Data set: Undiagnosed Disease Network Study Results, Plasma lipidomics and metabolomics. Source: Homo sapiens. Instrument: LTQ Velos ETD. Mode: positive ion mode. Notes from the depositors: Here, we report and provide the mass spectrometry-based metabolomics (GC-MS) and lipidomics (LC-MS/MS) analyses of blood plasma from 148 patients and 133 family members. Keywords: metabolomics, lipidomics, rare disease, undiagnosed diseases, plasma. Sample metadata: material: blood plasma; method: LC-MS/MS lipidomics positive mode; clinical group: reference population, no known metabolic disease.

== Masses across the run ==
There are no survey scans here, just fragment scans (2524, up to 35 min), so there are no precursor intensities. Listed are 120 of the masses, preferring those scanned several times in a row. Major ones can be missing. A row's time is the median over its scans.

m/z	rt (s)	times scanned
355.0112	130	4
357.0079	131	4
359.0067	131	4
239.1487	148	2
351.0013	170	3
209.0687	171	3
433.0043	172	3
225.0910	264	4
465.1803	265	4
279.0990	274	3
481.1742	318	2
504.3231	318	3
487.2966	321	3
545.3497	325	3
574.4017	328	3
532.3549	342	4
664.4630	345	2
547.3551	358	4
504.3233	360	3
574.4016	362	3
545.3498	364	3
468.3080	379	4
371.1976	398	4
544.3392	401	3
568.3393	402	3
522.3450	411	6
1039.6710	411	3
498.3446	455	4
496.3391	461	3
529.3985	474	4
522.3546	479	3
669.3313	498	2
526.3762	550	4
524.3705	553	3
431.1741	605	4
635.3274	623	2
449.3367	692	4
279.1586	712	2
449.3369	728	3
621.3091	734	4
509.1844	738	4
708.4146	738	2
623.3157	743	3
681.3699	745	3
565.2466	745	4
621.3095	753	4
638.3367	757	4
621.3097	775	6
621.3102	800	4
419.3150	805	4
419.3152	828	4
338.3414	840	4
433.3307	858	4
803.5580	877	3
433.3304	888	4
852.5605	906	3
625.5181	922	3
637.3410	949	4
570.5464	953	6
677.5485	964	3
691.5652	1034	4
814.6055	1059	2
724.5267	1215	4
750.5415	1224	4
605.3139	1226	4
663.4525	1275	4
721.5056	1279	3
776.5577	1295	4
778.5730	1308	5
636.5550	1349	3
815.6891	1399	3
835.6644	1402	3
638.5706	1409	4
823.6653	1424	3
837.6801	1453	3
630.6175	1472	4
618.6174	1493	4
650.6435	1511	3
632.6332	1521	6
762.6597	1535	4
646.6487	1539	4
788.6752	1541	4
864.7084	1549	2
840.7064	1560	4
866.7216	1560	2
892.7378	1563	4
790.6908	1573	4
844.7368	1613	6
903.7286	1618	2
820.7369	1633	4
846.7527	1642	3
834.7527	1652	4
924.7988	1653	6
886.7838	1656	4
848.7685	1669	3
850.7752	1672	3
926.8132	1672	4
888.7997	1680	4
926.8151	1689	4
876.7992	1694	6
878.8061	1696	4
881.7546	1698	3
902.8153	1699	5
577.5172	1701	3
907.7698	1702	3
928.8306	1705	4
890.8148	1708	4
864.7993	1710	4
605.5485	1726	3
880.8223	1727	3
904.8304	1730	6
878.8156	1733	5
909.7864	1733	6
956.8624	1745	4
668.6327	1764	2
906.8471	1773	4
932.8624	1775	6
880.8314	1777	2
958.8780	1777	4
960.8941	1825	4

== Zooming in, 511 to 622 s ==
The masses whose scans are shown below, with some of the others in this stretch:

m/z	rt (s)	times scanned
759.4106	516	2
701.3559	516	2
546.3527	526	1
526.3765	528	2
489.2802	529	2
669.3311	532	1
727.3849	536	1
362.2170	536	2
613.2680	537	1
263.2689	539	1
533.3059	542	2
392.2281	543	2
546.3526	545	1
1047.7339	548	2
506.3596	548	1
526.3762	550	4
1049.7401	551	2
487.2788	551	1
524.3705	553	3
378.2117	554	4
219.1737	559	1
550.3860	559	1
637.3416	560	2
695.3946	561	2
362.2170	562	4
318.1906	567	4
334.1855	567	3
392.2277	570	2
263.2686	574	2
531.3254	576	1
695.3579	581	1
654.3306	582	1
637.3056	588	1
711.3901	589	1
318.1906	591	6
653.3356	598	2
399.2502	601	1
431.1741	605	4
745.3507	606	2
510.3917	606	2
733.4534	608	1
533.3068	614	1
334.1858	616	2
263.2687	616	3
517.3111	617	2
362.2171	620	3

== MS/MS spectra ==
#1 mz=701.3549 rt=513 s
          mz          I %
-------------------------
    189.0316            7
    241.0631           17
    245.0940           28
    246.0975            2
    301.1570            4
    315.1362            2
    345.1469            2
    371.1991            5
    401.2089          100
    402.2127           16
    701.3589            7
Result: Tentative composition C35H59O10P2+. Confidence 0.75.
Peaks:
- 701.3589 = C35H59O10P2+ (precursor)
- 401.2089 = C20H34O6P+
- 301.1570 = C15H26O4P+
- 245.0940 = C11H18O4P+
- 241.0631 = C11H14O4P+
- 189.0316 = C7H10O4P+

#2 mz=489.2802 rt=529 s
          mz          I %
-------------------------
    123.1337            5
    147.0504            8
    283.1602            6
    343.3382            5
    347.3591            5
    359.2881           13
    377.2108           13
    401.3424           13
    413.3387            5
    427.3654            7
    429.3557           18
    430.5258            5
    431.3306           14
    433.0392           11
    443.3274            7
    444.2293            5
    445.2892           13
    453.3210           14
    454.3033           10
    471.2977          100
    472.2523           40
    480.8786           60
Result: Tentative composition C26H42NaO7+. A better scan would help confirm this.

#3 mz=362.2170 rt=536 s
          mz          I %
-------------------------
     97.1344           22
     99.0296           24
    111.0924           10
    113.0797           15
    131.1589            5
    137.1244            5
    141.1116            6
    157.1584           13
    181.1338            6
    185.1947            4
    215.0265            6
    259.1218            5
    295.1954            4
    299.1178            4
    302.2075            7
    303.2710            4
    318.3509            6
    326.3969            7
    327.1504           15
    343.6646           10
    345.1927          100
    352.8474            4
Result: Composition C17H32NO7+; not identified further. A better scan would help confirm this.

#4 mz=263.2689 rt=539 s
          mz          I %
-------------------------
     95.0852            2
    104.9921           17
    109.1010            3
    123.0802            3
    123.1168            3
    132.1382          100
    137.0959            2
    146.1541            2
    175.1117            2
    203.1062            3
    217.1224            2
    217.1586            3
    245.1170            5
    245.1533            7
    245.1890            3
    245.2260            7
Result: Tentative composition C14H35N2O2+. Confidence 0.74.
Peaks:
- 132.1382 = C7H18NO+

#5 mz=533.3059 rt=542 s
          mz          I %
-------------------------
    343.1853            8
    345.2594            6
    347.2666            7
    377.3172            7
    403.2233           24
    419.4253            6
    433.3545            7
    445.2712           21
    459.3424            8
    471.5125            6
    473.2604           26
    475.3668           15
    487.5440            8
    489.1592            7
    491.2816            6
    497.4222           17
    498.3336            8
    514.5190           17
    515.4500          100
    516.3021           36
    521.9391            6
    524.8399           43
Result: Tentative composition C28H46NaO8+. A better scan would help confirm this.

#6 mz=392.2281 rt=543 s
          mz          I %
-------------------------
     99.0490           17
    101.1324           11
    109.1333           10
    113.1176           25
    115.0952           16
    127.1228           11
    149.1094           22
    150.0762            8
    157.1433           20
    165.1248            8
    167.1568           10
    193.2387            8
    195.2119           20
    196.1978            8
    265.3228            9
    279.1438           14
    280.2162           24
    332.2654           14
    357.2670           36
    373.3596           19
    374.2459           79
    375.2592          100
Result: Tentative composition C18H34NO8+. A better scan would help confirm this.

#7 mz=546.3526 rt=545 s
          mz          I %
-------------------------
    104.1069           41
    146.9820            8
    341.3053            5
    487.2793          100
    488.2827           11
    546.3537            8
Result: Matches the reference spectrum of LPC 18:0: C26H54NO7P, ion [M+Na]+. The spectrum gives chain length, not branching or attachment site.
Peaks:
- 546.3537 = C26H54NNaO7P+ (precursor)
- 487.2793 = C23H45NaO7P+
- 341.3053 = C21H41O3+
- 146.9820 = C2H5NaO4P+
- 104.1069 = C5H14NO+

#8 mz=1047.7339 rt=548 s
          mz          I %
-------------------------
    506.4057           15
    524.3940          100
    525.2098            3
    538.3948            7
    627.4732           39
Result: Appears at about the same time as scan 7, and the two masses fit one molecule, C26H54NO7P, as [M+Na]+ there and [2M+H]+ here. So this ion is probably C52H109N2O14P2+.

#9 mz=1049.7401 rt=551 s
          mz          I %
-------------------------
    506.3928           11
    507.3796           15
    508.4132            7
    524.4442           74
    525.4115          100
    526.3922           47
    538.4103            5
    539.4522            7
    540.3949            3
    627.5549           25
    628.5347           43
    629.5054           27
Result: Composition C52H109N2O14P2+; not identified further. What was isolated is the M+2 isotope of that ion.

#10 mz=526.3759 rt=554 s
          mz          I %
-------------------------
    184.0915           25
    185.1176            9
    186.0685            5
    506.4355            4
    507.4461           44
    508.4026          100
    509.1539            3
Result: Tentative composition C26H55NO7P+. What was isolated is the M+2 isotope of that ion.

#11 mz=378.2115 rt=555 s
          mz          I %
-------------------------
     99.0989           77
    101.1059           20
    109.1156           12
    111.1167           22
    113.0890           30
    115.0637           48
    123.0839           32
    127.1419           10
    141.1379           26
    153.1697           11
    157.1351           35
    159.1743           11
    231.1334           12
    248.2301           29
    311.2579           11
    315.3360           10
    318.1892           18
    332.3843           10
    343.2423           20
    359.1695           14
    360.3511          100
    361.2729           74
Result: By mass alone: 159.1743 C10H23O+, 141.1379 C8H17N2+, 111.1167 C8H15+.

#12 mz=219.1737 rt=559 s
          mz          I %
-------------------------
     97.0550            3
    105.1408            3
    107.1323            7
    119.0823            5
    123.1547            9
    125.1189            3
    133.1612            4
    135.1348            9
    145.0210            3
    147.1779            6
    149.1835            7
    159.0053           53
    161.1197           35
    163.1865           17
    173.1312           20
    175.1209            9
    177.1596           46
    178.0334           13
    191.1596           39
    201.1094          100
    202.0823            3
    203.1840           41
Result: Composition C15H23O+; not identified further. A better scan would help confirm this. Much of the strong signal is not assigned to this ion.

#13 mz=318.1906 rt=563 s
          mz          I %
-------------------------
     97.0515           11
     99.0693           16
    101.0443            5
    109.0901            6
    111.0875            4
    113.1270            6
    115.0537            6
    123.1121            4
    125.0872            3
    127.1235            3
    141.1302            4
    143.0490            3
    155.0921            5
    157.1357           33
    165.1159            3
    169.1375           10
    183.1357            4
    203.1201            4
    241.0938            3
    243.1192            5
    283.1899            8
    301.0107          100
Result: Composition C15H28NO6+; not identified further. A better scan would help confirm this. Much of the strong signal is not assigned to this ion.

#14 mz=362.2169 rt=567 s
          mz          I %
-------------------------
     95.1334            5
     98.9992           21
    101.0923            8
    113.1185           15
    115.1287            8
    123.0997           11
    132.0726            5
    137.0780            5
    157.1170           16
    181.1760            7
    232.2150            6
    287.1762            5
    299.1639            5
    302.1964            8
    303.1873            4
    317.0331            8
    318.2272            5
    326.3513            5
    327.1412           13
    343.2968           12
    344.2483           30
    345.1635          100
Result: Composition C17H32NO7+; not identified further. A better scan would help confirm this.

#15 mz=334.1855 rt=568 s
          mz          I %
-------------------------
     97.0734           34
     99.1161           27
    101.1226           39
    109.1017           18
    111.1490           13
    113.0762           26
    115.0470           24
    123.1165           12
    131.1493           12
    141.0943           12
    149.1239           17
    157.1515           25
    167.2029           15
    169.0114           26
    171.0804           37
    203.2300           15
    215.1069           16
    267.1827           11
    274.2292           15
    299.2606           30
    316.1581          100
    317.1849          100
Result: By mass alone: 123.1165 C9H15+, 109.1017 C8H13+, 99.1161 C7H15+.

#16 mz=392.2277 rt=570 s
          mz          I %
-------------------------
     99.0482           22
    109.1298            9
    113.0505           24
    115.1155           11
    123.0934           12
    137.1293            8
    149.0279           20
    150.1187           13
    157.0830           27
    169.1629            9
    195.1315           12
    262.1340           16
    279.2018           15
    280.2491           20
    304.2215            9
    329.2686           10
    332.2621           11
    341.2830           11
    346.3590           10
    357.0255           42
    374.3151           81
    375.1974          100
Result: Tentative composition C18H34NO8+. A better scan would help confirm this.

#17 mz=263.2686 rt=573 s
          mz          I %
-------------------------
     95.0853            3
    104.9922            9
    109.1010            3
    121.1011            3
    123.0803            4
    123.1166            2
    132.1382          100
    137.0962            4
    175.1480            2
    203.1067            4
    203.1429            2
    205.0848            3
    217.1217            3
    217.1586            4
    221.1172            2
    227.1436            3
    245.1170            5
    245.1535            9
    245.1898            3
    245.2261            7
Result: Tentative composition C14H35N2O2+. Confidence 0.74.
Peaks:
- 132.1382 = C7H18NO+

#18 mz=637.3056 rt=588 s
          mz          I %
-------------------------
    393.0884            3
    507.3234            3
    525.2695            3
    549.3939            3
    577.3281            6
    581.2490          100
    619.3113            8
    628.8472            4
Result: Tentative composition C33H51O8P2+. A better scan would help confirm this.

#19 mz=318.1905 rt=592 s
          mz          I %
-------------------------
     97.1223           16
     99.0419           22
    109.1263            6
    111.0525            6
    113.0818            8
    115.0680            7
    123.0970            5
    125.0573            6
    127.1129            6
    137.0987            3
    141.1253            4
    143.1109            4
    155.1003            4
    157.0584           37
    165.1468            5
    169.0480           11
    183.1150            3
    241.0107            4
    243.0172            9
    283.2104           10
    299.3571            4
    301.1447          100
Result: Composition C15H28NO6+; not identified further. A better scan would help confirm this. Much of the strong signal is not assigned to this ion.

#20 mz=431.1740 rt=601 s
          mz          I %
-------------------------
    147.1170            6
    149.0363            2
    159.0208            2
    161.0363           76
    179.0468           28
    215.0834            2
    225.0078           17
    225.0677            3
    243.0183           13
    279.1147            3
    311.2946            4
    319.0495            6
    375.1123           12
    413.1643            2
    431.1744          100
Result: Tentative composition C20H33O6P2+. Confidence 0.52.
Peaks:
- 431.1744 = C20H33O6P2+ (precursor)
- 375.1123 = C16H25O6P2+
- 319.0495 = C12H17O6P2+
- 243.0183 = C6H13O6P2+
- 225.0677 = C11H14O3P+
- 225.0078 = C6H11O5P2+
- 161.0363 = C6H10O3P+
- 147.1170 = C11H15+
Ranked candidates for C20H32O6P2 [M+H]+:
- COP1OCC2(CO1)COP(Oc1ccc(C(C)(C)C)cc1C(C)(C)C)OC2 (in silico): 0.18
- not listed: 0.82

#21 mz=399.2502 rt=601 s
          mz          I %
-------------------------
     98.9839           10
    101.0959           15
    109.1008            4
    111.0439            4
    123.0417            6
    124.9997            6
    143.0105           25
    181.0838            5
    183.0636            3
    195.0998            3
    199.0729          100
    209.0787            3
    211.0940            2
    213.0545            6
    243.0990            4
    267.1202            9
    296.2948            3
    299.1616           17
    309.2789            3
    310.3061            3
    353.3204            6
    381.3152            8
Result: Likely Tri(butoxyethyl)phosphate, CCCCOCCOP(=O)(OCCOCCCC)OCCOCCCC (C18H39O7P, [M+H]+). Confidence 0.89.
Peaks:
- 299.1616 = C12H28O6P+ (*OP(=O)(OCCOCCCC)OCCOCCCC)
- 243.0990 = C8H20O6P+
- 199.0729 = C6H16O5P+
- 143.0105 = C2H8O5P+
- 124.9997 = C2H6O4P+
- 101.0959 = C6H13O+ (*CCOCCCC)
- 98.9839 = H4O4P+
Ranked candidates for C18H39O7P [M+H]+:
- Tri(butoxyethyl)phosphate, CCCCOCCOP(=O)(OCCOCCCC)OCCOCCCC: 0.89
- not listed: 0.11

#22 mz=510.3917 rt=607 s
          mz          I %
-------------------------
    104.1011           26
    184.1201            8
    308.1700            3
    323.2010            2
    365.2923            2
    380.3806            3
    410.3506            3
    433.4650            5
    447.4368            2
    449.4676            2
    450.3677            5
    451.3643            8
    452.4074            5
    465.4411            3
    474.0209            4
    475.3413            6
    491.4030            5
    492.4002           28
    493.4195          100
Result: Tentative composition C26H57NO6P+. A better scan would help confirm this.

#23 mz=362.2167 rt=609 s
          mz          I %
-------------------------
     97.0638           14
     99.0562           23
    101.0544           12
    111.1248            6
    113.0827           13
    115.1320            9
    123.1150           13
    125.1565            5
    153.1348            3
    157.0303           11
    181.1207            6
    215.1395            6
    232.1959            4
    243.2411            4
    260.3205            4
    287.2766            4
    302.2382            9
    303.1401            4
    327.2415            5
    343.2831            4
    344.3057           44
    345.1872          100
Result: Composition C17H32NO7+; not identified further. A better scan would help confirm this.

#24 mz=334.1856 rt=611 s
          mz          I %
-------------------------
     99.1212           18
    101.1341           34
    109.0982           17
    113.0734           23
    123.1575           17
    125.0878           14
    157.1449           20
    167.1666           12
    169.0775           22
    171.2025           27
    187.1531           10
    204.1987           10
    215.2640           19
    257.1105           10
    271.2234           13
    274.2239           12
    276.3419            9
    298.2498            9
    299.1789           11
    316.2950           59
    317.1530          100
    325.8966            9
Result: Composition C15H28NO7+; not identified further. A better scan would help confirm this. Much of the strong signal is not assigned to this ion.

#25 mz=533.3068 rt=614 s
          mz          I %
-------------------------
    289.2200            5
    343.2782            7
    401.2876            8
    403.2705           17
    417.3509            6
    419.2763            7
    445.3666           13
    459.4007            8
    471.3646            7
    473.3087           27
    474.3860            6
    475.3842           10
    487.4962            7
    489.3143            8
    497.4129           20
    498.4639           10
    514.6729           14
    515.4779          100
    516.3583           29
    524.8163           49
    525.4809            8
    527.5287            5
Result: Tentative composition C28H46NaO8+. A better scan would help confirm this.

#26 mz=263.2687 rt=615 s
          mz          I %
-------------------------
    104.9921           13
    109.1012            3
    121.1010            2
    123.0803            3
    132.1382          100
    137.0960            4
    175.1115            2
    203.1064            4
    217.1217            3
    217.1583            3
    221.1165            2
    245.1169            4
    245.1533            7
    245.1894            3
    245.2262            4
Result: Tentative composition C14H35N2O2+. Confidence 0.74.
Peaks:
- 132.1382 = C7H18NO+

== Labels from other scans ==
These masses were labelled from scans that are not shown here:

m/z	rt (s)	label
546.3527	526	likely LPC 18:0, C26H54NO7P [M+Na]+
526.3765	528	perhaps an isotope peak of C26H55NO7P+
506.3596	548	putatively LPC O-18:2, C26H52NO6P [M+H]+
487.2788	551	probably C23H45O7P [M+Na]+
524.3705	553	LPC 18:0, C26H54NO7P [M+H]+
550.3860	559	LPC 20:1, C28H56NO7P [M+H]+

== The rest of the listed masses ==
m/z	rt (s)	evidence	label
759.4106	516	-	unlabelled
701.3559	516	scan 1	tentatively C35H59O10P2+
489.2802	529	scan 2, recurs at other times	tentatively C26H42NaO7+ (perhaps background, or a peak's tail)
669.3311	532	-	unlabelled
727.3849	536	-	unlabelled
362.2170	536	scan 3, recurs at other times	probably C17H32NO7+ (perhaps background, or a peak's tail)
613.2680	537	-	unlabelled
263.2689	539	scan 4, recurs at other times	tentatively C14H35N2O2+ (perhaps background, or a peak's tail)
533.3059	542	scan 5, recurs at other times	tentatively C28H46NaO8+ (perhaps background, or a peak's tail)
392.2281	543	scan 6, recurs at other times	tentatively C18H34NO8+ (perhaps background, or a peak's tail)
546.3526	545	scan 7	putatively LPC 18:0, C26H54NO7P [M+Na]+
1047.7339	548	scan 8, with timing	probably [2M+H]+ of the molecule that gives 546.3526 (putatively LPC 18:0)
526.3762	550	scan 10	perhaps an isotope peak of C26H55NO7P+
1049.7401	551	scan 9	perhaps an isotope peak of C52H109N2O14P2+
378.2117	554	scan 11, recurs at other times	unlabelled (perhaps background, or a peak's tail)
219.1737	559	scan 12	probably C15H23O+ (the spectrum may be mixed)
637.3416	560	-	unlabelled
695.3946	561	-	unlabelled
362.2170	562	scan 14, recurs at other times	probably C17H32NO7+ (perhaps background, or a peak's tail)
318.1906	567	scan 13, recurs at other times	probably C15H28NO6+ (the spectrum may be mixed) (perhaps background, or a peak's tail)
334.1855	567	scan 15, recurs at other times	unlabelled (perhaps background, or a peak's tail)
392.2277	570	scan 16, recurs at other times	tentatively C18H34NO8+ (perhaps background, or a peak's tail)
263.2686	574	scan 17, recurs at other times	tentatively C14H35N2O2+ (perhaps background, or a peak's tail)
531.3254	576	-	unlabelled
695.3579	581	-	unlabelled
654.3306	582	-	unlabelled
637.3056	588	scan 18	tentatively C33H51O8P2+
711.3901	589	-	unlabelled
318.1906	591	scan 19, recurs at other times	probably C15H28NO6+ (the spectrum may be mixed) (perhaps background, or a peak's tail)
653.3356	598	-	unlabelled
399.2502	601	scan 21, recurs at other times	likely Tri(butoxyethyl)phosphate, C18H39O7P [M+H]+, usually a lab contaminant (perhaps background, or a peak's tail)
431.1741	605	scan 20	tentatively C20H33O6P2+
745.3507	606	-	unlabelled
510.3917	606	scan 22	tentatively C26H57NO6P+
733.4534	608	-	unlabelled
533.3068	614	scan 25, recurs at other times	tentatively C28H46NaO8+ (perhaps background, or a peak's tail)
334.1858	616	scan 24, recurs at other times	probably C15H28NO7+ (the spectrum may be mixed) (perhaps background, or a peak's tail)
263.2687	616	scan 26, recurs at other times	tentatively C14H35N2O2+ (perhaps background, or a peak's tail)
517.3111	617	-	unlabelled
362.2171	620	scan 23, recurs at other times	probably C17H32NO7+ (perhaps background, or a peak's tail)

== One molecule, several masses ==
- At 545 s, 2 masses probably come from one molecule, putatively LPC 18:0 (C26H54NO7P): 546.3526 [M+Na]+ and 1047.7339 [2M+H]+.